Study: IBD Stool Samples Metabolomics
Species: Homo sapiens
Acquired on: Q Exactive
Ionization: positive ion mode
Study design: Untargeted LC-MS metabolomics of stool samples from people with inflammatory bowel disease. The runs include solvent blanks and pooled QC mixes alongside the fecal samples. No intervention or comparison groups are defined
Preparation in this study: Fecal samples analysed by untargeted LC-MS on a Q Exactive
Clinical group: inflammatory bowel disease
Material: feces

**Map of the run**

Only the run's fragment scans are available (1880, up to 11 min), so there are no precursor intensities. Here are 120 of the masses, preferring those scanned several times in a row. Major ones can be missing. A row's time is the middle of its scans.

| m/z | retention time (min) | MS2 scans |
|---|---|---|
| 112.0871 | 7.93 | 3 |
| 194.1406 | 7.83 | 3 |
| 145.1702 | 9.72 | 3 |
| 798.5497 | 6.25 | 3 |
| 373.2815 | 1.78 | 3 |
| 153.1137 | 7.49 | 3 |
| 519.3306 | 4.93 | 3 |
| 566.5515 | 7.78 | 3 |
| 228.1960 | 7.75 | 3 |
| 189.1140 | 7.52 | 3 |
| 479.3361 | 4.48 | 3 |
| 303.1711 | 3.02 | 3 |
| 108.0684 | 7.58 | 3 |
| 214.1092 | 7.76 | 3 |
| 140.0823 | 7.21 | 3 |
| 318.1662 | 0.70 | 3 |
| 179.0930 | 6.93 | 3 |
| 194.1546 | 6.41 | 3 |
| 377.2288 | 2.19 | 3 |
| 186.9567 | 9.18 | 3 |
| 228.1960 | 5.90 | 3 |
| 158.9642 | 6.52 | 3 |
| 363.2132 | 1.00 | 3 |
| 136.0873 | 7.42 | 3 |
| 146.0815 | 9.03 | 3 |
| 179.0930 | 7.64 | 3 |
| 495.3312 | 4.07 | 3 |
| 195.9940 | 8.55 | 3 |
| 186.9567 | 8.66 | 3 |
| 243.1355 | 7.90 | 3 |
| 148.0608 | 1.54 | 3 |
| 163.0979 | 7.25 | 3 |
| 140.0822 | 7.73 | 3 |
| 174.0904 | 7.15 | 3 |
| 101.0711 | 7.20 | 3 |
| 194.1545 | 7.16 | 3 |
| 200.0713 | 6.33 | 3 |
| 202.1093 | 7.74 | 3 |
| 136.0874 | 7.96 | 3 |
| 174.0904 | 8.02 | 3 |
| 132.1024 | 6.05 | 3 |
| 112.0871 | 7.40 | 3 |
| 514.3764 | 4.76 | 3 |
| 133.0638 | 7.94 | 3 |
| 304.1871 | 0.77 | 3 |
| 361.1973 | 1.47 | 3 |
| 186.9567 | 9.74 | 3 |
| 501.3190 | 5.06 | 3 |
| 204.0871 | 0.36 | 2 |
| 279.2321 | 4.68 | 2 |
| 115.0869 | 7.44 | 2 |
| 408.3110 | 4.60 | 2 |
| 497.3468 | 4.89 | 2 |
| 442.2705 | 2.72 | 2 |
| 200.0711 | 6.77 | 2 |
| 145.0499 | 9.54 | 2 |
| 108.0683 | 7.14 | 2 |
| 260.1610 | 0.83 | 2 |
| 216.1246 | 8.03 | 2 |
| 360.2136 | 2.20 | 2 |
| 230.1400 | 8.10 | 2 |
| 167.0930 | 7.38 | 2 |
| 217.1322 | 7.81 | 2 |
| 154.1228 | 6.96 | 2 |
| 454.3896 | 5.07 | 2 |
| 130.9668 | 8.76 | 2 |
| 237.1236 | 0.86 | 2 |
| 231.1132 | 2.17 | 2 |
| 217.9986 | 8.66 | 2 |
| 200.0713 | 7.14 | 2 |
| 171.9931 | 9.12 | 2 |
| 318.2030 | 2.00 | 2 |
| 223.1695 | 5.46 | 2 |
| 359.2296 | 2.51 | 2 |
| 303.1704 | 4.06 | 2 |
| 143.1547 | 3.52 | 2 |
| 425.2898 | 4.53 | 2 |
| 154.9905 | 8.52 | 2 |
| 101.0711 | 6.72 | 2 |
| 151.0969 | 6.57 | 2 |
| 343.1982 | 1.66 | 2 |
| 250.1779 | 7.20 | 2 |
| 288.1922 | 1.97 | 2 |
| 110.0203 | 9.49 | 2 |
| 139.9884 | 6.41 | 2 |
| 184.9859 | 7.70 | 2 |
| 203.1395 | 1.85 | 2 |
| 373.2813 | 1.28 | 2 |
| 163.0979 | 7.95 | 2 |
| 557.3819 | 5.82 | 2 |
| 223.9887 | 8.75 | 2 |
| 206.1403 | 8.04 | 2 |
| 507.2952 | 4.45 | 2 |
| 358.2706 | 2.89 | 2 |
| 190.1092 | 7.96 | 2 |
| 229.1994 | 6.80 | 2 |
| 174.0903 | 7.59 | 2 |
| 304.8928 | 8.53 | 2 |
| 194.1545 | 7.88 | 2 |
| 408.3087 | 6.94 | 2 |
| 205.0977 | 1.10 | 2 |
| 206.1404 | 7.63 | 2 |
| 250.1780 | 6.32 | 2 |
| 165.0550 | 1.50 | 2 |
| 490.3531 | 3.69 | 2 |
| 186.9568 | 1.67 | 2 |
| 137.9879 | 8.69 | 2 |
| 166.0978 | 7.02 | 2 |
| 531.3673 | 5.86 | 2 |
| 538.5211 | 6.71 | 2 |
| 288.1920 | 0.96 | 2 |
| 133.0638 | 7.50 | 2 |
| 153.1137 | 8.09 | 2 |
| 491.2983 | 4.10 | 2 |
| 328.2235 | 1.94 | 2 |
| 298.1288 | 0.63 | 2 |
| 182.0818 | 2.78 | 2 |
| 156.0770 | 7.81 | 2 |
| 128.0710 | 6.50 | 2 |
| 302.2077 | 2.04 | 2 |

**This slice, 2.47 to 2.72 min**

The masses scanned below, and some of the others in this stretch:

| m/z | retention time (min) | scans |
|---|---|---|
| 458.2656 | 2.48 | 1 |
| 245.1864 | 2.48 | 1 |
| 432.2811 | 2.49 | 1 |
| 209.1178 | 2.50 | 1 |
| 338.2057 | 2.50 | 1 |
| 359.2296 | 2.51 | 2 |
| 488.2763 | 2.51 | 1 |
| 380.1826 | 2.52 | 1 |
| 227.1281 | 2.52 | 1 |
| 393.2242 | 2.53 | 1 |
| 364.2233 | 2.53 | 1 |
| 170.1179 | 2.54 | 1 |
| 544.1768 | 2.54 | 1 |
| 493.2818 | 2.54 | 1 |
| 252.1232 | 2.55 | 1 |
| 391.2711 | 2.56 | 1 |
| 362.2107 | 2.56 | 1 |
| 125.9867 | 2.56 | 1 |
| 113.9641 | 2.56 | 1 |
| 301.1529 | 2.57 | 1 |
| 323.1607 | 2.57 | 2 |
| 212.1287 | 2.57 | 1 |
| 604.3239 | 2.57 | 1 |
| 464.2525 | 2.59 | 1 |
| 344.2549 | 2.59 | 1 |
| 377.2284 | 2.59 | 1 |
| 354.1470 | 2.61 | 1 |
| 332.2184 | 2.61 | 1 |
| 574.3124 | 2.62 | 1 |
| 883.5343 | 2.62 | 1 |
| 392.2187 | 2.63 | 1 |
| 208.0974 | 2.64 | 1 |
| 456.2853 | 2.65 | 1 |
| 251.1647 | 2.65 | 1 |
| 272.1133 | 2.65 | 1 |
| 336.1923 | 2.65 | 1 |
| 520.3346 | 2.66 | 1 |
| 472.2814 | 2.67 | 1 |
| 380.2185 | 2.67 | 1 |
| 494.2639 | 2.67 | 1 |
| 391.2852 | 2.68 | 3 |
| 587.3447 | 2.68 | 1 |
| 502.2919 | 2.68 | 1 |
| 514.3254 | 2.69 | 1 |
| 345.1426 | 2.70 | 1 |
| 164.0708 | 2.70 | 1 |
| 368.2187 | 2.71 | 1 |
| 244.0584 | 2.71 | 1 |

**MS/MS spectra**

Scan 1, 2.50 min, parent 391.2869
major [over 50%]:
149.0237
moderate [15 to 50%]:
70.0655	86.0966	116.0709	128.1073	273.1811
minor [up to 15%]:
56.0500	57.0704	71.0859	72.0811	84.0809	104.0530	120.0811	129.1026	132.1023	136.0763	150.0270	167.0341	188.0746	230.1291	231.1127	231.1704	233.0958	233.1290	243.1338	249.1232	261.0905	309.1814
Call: Small ions: 136.0763 C8H10NO+, 128.1073 C7H14NO+, 120.0811 C8H10N+, 116.0709 C5H10NO2+, 86.0966 C5H12N+, 72.0811 C4H10N+, 71.0859 C5H11+, 70.0655 C4H8N+, 57.0704 C4H9+. Possible markers: 86.0966 (leucine or isoleucine immonium), 70.0655 (proline immonium).

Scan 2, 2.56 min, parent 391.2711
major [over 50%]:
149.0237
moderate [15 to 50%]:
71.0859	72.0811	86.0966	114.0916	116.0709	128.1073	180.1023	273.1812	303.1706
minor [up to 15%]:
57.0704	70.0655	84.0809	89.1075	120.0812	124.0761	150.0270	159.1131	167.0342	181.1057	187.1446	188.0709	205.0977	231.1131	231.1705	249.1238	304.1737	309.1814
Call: Small ions: 159.1131 C7H15N2O2+, 128.1073 C7H14NO+, 120.0812 C8H10N+, 116.0709 C5H10NO2+, 114.0916 C6H12NO+, 89.1075 C4H13N2+, 86.0966 C5H12N+, 72.0811 C4H10N+, 71.0859 C5H11+, 70.0655 C4H8N+, 57.0704 C4H9+. Possible markers: 86.0966 (leucine or isoleucine immonium). Tentative formulas, best first: C21H35N4O3+ 0.42.

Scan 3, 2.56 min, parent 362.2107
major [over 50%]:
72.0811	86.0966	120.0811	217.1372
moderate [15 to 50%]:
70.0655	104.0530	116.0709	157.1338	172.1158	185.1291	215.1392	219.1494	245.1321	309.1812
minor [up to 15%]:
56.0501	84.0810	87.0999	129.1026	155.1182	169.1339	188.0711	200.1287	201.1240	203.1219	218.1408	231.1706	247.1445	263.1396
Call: Likely formula C16H31N3O4S ([M+H]+, ion C16H32N3O4S+).
Peak assignments:
247.1445 C14H19N2O2+
245.1321 C11H21N2O2S+ (loss of C5H11NO2)
231.1706 C11H23N2O3+ (loss of C5H9NOS)
219.1494 C13H19N2O+
217.1372 C10H21N2OS+ (loss of C6H11NO3)
215.1392 C10H19N2O3+ (loss of C6H13NOS)
203.1219 C9H19N2OS+ (loss of C7H13NO3)
201.1240 C9H17N2O3+ (loss of C7H15NOS)
200.1287 C10H18NO3+ (loss of C6H14N2OS)
188.0711 C11H10NO2+
185.1291 C9H17N2O2+ (loss of C7H15NO2S)
172.1158 C9H18NS+ (loss of C7H14N2O4)
169.1339 C9H17N2O+ (loss of C7H15NO3S)
157.1338 C8H17N2O+
155.1182 C8H15N2O+
129.1026 C6H13N2O+
120.0811 C8H10N+
116.0709 C5H10NO2+
104.0530 C4H10NS+
86.0966 C5H12N+
84.0810 C5H10N+
72.0811 C4H10N+
70.0655 C4H8N+
56.0501 C3H6N+
Possible structures for C16H31N3O4S [M+H]+ (probability):
Met-Ile-Val, CCC(C)C(NC(=O)C(N)CCSC)C(=O)NC(C(=O)O)C(C)C 11%
Met-Leu-Val, CSCCC(N)C(=O)NC(CC(C)C)C(=O)NC(C(=O)O)C(C)C 9%
none of these 80%

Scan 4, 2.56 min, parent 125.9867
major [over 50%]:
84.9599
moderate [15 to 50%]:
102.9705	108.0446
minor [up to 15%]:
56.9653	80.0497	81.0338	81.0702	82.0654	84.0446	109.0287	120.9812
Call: Likely calcium adduct ion: CaC3H4NO2+.

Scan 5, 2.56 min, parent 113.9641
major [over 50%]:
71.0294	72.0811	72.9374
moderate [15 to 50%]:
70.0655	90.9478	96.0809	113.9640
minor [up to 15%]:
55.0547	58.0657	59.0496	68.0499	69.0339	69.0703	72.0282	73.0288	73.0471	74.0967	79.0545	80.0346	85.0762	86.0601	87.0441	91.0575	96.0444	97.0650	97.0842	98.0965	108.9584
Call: Not annotated.

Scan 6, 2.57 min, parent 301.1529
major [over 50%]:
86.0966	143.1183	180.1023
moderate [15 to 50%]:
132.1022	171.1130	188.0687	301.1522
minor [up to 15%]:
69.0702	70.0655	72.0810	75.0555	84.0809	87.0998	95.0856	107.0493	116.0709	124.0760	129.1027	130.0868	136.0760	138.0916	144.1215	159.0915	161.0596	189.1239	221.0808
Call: Likely formula C15H22N2O3 ([M+Na]+, ion C15H22N2NaO3+). A better scan would help confirm this.
Peak assignments:
301.1522 C15H22N2NaO3+ (precursor)
189.1239 C8H17N2O3+ (loss of C7H5Na)
188.0687 C9H11NNaO2+ (loss of C6H11NO)
180.1023 C10H14NO2+ (loss of C5H8NNaO)
171.1130 C8H15N2O2+ (loss of C7H7NaO)
143.1183 C7H15N2O+ (loss of C8H7NaO2)
132.1022 C6H14NO2+ (loss of C9H8NNaO)
130.0868 C6H12NO2+ (loss of C9H10NNaO)
129.1027 C6H13N2O+ (loss of C9H9NaO2)
124.0760 C7H10NO+ (loss of C8H12NNaO2)
116.0709 C5H10NO2+ (loss of C10H12NNaO)
107.0493 C7H7O+ (loss of C8H15N2NaO2)
86.0966 C5H12N+
84.0809 C5H10N+
70.0655 C4H8N+

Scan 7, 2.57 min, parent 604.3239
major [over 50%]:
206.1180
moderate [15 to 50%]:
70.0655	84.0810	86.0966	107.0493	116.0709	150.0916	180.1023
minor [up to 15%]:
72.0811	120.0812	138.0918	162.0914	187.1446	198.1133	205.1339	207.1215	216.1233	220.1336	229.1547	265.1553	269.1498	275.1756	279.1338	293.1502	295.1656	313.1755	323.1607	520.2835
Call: Small ions: 150.0916 C9H12NO+, 138.0918 C8H12NO+, 120.0812 C8H10N+, 116.0709 C5H10NO2+, 107.0493 C7H7O+, 86.0966 C5H12N+, 84.0810 C5H10N+, 72.0811 C4H10N+, 70.0655 C4H8N+. Possible markers: 86.0966 (leucine or isoleucine immonium), 84.0810 (lysine or pipecolate immonium), 70.0655 (proline immonium). Tentative formulas, best first: C31H46N3O9+ 0.32.

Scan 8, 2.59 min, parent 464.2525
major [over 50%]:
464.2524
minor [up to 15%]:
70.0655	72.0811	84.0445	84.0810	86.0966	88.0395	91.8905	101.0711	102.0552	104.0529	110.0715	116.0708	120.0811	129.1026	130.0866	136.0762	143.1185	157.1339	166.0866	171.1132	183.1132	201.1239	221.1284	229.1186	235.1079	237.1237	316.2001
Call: Likely formula C25H35N3O4 ([M+Na]+, ion C25H35N3NaO4+). This ion alone may not settle the call.
Peak assignments:
464.2524 C25H35N3NaO4+ (precursor)
316.2001 C16H27N3NaO2+ (loss of C9H8O2)
237.1237 C12H17N2O3+
235.1079 C12H15N2O3+
229.1186 C10H17N2O4+
221.1284 C12H17N2O2+
201.1239 C9H17N2O3+
183.1132 C9H15N2O2+
171.1132 C8H15N2O2+
166.0866 C9H12NO2+
157.1339 C8H17N2O+
143.1185 C7H15N2O+
136.0762 C8H10NO+
130.0866 C6H12NO2+
129.1026 C6H13N2O+
120.0811 C8H10N+
116.0708 C5H10NO2+
110.0715 C5H8N3+
102.0552 C4H8NO2+
101.0711 C4H9N2O+
88.0395 C3H6NO2+
86.0966 C5H12N+
84.0810 C5H10N+
84.0445 C4H6NO+
72.0811 C4H10N+
70.0655 C4H8N+

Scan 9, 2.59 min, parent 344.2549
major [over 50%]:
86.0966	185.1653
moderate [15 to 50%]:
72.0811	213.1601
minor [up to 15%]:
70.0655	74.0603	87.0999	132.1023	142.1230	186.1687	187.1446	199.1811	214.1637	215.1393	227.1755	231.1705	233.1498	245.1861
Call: Likely formula C17H33N3O4 ([M+H]+, ion C17H34N3O4+).
Peak assignments:
245.1861 C12H25N2O3+ (loss of C5H9NO)
233.1498 C10H21N2O4+ (loss of C7H13N)
227.1755 C12H23N2O2+ (loss of C5H11NO2)
215.1393 C10H19N2O3+ (loss of C7H15NO)
213.1601 C11H21N2O2+ (loss of C6H13NO2)
199.1811 C11H23N2O+ (loss of C6H11NO3)
187.1446 C9H19N2O2+ (loss of C8H15NO2)
185.1653 C10H21N2O+ (loss of C7H13NO3)
142.1230 C8H16NO+
132.1023 C6H14NO2+
86.0966 C5H12N+
72.0811 C4H10N+
Possible structures for C17H33N3O4 [M+H]+ (probability):
Val-Ile-Ile, CCC(C)C(NC(=O)C(NC(=O)C(N)C(C)C)C(C)CC)C(=O)O 6%
Val-Ile-Leu, CCC(C)C(NC(=O)C(N)C(C)C)C(=O)NC(CC(C)C)C(=O)O 4%
Val-Leu-Ile, CCC(C)C(NC(=O)C(CC(C)C)NC(=O)C(N)C(C)C)C(=O)O 3%
none of these 87%

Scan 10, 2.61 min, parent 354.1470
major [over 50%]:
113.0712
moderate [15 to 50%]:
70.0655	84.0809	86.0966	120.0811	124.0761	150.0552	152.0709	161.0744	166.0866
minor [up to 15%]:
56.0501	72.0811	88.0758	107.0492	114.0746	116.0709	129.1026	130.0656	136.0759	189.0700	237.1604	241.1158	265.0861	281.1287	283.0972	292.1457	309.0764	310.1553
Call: Ion formula probably C16H24N3O4S+. A better scan would help confirm this.
Peak assignments:
237.1604 C13H21N2O2+ (loss of C3H3NO2S)
166.0866 C9H12NO2+ (loss of C7H12N2O2S)
161.0744 C6H13N2OS+ (loss of C10H11NO3)
152.0709 C8H10NO2+
150.0552 C8H8NO2+
136.0759 C8H10NO+
130.0656 C9H8N+
129.1026 C6H13N2O+
124.0761 C7H10NO+
120.0811 C8H10N+
116.0709 C5H10NO2+
113.0712 C5H9N2O+
107.0492 C7H7O+
88.0758 C4H10NO+
86.0966 C5H12N+
84.0809 C5H10N+
72.0811 C4H10N+
70.0655 C4H8N+
56.0501 C3H6N+
Possible structures for C16H23N3O4S [M+H]+ (probability):
Gly-Met-Phe, CSCCC(NC(=O)CN)C(=O)NC(Cc1ccccc1)C(=O)O 25%
Met-Gly-Phe, CSCCC(N)C(=O)NCC(=O)NC(Cc1ccccc1)C(=O)O 14%
none of these 61%

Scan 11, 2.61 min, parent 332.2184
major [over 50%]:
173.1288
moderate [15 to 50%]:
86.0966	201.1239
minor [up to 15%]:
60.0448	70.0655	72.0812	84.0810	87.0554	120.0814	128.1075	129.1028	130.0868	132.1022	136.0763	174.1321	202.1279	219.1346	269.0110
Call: Likely formula C15H29N3O5 ([M+H]+, ion C15H30N3O5+).
Peak assignments:
201.1239 C9H17N2O3+ (loss of C6H13NO2)
173.1288 C8H17N2O2+ (loss of C7H13NO3)
132.1022 C6H14NO2+
87.0554 C3H7N2O+
86.0966 C5H12N+
70.0655 C4H8N+
60.0448 C2H6NO+
Possible structures for C15H29N3O5 [M+H]+ (probability):
Ser-Ile-Ile, CCC(C)C(NC(=O)C(NC(=O)C(N)CO)C(C)CC)C(=O)O 16%
Ser-Ile-Leu, CCC(C)C(NC(=O)C(N)CO)C(=O)NC(CC(C)C)C(=O)O 10%
Ser-Leu-Leu, CC(C)CC(NC(=O)C(CC(C)C)NC(=O)C(N)CO)C(=O)O 4%
Ser-Leu-Ile, CCC(C)C(NC(=O)C(CC(C)C)NC(=O)C(N)CO)C(=O)O 4%
none of these 66%

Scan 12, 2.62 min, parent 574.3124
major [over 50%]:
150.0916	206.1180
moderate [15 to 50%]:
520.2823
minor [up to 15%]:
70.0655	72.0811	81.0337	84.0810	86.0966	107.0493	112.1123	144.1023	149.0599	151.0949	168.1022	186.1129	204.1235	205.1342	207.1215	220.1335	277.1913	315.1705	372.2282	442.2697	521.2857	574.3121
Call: Mass differences fit 3 H2O to 520.2823. Small ions: 150.0916 C9H12NO+, 107.0493 C7H7O+, 86.0966 C5H12N+, 81.0337 C5H5O+, 72.0811 C4H10N+. Tentative formulas, best first: C30H44N3O8+ 0.32.

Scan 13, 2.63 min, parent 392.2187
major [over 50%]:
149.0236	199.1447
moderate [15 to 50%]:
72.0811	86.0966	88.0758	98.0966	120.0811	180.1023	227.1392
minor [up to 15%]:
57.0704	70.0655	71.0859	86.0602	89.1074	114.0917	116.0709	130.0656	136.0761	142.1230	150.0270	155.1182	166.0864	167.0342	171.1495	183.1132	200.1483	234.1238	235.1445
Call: Ion formula probably C20H30N3O5+.
Peak assignments:
235.1445 C13H19N2O2+ (loss of C7H11NO3)
234.1238 C12H16N3O2+ (loss of C8H14O3)
227.1392 C11H19N2O3+ (loss of C9H11NO2)
199.1447 C10H19N2O2+ (loss of C10H11NO3)
180.1023 C10H14NO2+
171.1495 C9H19N2O+
167.0342 C8H7O4+
166.0864 C9H12NO2+
155.1182 C8H15N2O+
149.0236 C8H5O3+
142.1230 C8H16NO+
136.0761 C8H10NO+
130.0656 C9H8N+
120.0811 C8H10N+
116.0709 C5H10NO2+
114.0917 C6H12NO+
98.0966 C6H12N+
89.1074 C4H13N2+
88.0758 C4H10NO+
86.0966 C5H12N+
86.0602 C4H8NO+
72.0811 C4H10N+
71.0859 C5H11+
70.0655 C4H8N+
57.0704 C4H9+

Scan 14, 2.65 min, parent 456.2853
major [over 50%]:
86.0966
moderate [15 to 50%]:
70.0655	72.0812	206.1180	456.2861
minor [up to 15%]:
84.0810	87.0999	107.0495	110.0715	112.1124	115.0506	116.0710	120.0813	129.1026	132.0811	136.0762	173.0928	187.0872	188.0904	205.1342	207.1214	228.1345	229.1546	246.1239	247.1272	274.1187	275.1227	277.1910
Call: Small ions: 136.0762 C8H10NO+, 132.0811 C9H10N+, 129.1026 C6H13N2O+, 120.0813 C8H10N+, 116.0710 C5H10NO2+, 115.0506 C4H7N2O2+, 86.0966 C5H12N+, 84.0810 C5H10N+, 72.0812 C4H10N+, 70.0655 C4H8N+. Possible markers: 86.0966 (leucine or isoleucine immonium), 70.0655 (proline immonium). Tentative formulas, best first: C26H38N3O4+ 0.11.

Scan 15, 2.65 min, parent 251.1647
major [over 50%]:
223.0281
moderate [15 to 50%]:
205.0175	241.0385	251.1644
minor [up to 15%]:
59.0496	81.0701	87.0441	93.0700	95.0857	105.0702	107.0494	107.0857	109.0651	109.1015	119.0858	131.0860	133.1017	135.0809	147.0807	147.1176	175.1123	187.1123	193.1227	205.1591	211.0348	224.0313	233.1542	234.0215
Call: The ion is C15H23O3+. Much of the strong signal is not assigned to this ion.

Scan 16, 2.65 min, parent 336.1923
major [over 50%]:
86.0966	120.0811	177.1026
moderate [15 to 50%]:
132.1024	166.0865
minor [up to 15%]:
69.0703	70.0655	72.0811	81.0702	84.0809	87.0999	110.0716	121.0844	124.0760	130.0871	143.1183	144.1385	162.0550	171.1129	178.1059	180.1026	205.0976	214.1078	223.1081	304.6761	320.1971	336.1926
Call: Tentatively Leu-Gly-Phe, CC(C)CC(N)C(=O)NCC(=O)NC(Cc1ccccc1)C(=O)O or a related isomer (C17H25N3O4, [M+H]+).
Peak assignments:
336.1926 C17H26N3O4+ (precursor)
223.1081 C11H15N2O3+ (loss of C6H11NO)
205.0976 C11H13N2O2+ (loss of C6H13NO2)
180.1026 C10H14NO2+ (loss of C7H12N2O2)
177.1026 C10H13N2O+ (loss of C7H13NO3)
171.1129 C8H15N2O2+ (loss of C9H11NO2)
166.0865 C9H12NO2+ (loss of C8H14N2O2)
162.0550 C9H8NO2+ (loss of C8H18N2O2)
144.1385 C8H18NO+ (loss of C9H8N2O3)
132.1024 C6H14NO2+
124.0760 C7H10NO+
120.0811 C8H10N+
86.0966 C5H12N+
84.0809 C5H10N+
70.0655 C4H8N+
Possible structures for C17H25N3O4 [M+H]+ (probability):
Leu-Gly-Phe, CC(C)CC(N)C(=O)NCC(=O)NC(Cc1ccccc1)C(=O)O 14%
Ile-Gly-Phe, CCC(C)C(N)C(=O)NCC(=O)NC(Cc1ccccc1)C(=O)O 6%
Gly-Leu-Phe, CC(C)CC(NC(=O)CN)C(=O)NC(Cc1ccccc1)C(=O)O 5%
none of these 75%

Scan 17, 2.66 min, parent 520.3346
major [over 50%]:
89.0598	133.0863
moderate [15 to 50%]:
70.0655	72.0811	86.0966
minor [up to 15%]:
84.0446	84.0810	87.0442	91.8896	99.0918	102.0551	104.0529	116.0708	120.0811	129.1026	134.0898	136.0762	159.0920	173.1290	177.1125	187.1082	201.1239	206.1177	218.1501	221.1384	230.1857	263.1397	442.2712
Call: Ion formula probably C22H50NO12+.
Peak assignments:
221.1384 C10H21O5+
206.1177 C12H16NO2+
177.1125 C8H17O4+
133.0863 C6H13O3+
89.0598 C4H9O2+
87.0442 C4H7O2+

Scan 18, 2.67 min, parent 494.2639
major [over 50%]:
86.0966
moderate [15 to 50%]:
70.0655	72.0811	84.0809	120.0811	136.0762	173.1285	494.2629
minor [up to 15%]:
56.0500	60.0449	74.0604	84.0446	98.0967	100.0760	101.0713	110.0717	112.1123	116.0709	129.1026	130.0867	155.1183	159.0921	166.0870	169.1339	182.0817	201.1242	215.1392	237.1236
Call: Ion formula probably C26H37N3NaO5+. This ion alone may not settle the call.
Peak assignments:
494.2629 C26H37N3NaO5+ (precursor)
237.1236 C12H17N2O3+
215.1392 C10H19N2O3+
201.1242 C9H17N2O3+
182.0817 C9H12NO3+
173.1285 C8H17N2O2+
169.1339 C9H17N2O+
166.0870 C9H12NO2+
159.0921 C10H11N2+
155.1183 C8H15N2O+
136.0762 C8H10NO+
130.0867 C6H12NO2+
129.1026 C6H13N2O+
120.0811 C8H10N+
116.0709 C5H10NO2+
112.1123 C7H14N+
110.0717 C5H8N3+
101.0713 C4H9N2O+
100.0760 C5H10NO+
98.0967 C6H12N+
86.0966 C5H12N+
84.0809 C5H10N+
84.0446 C4H6NO+
74.0604 C3H8NO+
72.0811 C4H10N+
70.0655 C4H8N+
60.0449 C2H6NO+
56.0500 C3H6N+

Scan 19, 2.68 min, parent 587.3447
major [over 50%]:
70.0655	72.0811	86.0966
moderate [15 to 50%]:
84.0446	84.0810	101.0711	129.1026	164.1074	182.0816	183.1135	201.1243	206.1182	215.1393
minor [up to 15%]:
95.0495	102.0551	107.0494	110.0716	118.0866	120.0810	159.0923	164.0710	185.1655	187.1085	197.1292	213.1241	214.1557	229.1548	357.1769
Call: Small ions: 164.1074 C10H14NO+, 159.0923 C10H11N2+, 129.1026 C6H13N2O+, 120.0810 C8H10N+, 118.0866 C5H12NO2+, 110.0716 C5H8N3+, 107.0494 C7H7O+, 102.0551 C4H8NO2+, 101.0711 C4H9N2O+, 95.0495 C6H7O+, 86.0966 C5H12N+, 84.0810 C5H10N+, 84.0446 C4H6NO+, 72.0811 C4H10N+, 70.0655 C4H8N+. Possible markers: 86.0966 (leucine or isoleucine immonium), 84.0810 (lysine or pipecolate immonium), 84.0446 (glutamate or glutamine fragment). Tentative formulas, best first: C31H47N4O7+ 0.26.

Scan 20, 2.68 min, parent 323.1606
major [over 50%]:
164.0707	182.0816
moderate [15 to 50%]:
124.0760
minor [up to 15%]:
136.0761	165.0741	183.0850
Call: Ion formula probably C16H23N2O5+.
Peak assignments:
182.0816 C9H12NO3+ (loss of C7H11NO2)
164.0707 C9H10NO2+ (loss of C7H13NO3)
136.0761 C8H10NO+ (loss of C8H13NO4)
124.0760 C7H10NO+ (loss of C9H13NO4)

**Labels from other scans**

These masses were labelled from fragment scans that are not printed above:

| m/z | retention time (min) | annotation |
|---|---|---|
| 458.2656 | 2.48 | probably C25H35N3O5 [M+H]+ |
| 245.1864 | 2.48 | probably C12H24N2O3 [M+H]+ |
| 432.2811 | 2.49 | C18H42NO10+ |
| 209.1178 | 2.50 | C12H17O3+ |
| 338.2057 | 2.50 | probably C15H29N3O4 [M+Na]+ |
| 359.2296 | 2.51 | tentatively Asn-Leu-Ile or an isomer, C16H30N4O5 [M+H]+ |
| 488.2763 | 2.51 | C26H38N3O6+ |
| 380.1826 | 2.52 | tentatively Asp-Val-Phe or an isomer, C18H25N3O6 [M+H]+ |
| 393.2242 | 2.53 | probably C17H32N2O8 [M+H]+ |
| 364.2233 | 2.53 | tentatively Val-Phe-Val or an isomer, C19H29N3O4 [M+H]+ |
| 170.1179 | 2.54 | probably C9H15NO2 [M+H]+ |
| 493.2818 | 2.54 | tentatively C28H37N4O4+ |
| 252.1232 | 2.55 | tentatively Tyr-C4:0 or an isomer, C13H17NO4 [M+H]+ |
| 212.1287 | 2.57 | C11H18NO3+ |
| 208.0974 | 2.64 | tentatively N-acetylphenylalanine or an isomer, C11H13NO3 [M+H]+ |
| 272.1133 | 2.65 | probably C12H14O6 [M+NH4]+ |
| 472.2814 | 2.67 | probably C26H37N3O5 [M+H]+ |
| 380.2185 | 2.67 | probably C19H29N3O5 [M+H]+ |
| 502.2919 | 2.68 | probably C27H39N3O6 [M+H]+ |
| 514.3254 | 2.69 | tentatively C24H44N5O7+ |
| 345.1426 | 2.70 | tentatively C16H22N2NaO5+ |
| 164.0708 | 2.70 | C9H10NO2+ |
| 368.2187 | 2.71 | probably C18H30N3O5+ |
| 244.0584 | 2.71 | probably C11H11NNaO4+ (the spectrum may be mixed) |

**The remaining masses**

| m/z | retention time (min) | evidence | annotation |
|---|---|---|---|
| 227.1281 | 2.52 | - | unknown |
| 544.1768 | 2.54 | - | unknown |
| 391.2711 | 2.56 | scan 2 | unknown |
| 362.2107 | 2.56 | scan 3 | probably C16H31N3O4S [M+H]+ |
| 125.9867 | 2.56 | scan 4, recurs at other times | probably a calcium adduct ion (perhaps background, or a peak's tail) |
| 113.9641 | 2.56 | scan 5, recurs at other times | unknown (perhaps background, or a peak's tail) |
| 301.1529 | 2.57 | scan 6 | probably C15H22N2O3 [M+Na]+ |
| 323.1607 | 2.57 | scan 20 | tentatively C16H23N2O5+ |
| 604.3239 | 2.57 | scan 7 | unknown |
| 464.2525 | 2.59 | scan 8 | probably C25H35N3O4 [M+Na]+ |
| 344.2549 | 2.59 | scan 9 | probably C17H33N3O4 [M+H]+ |
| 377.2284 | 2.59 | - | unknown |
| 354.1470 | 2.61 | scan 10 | tentatively C16H24N3O4S+ |
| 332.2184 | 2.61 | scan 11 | probably C15H29N3O5 [M+H]+ |
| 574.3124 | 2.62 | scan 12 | unknown |
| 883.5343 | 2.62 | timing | probably [2M+H]+ of the molecule that gives 464.2525 (C25H35N3O4) |
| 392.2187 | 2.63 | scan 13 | tentatively C20H30N3O5+ |
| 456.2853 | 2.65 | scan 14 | unknown |
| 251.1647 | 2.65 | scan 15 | probably C15H23O3+ (the spectrum may be mixed) |
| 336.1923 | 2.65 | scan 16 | tentatively Leu-Gly-Phe or an isomer, C17H25N3O4 [M+H]+ |
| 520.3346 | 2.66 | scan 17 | tentatively C22H50NO12+ |
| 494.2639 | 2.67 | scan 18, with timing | probably [M+Na]+ of the molecule that gives 472.2814 (C26H37N3O5) |
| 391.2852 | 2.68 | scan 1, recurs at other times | unknown (perhaps background, or a peak's tail) |
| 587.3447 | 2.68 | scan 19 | unknown |

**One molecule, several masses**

- At 2.59 min, 2 masses probably come from one molecule, C25H35N3O4: 464.2525 [M+Na]+ and 883.5343 [2M+H]+.
- At 2.67 min, 2 masses probably come from one molecule, C26H37N3O5: 472.2814 [M+H]+ and 494.2639 [M+Na]+.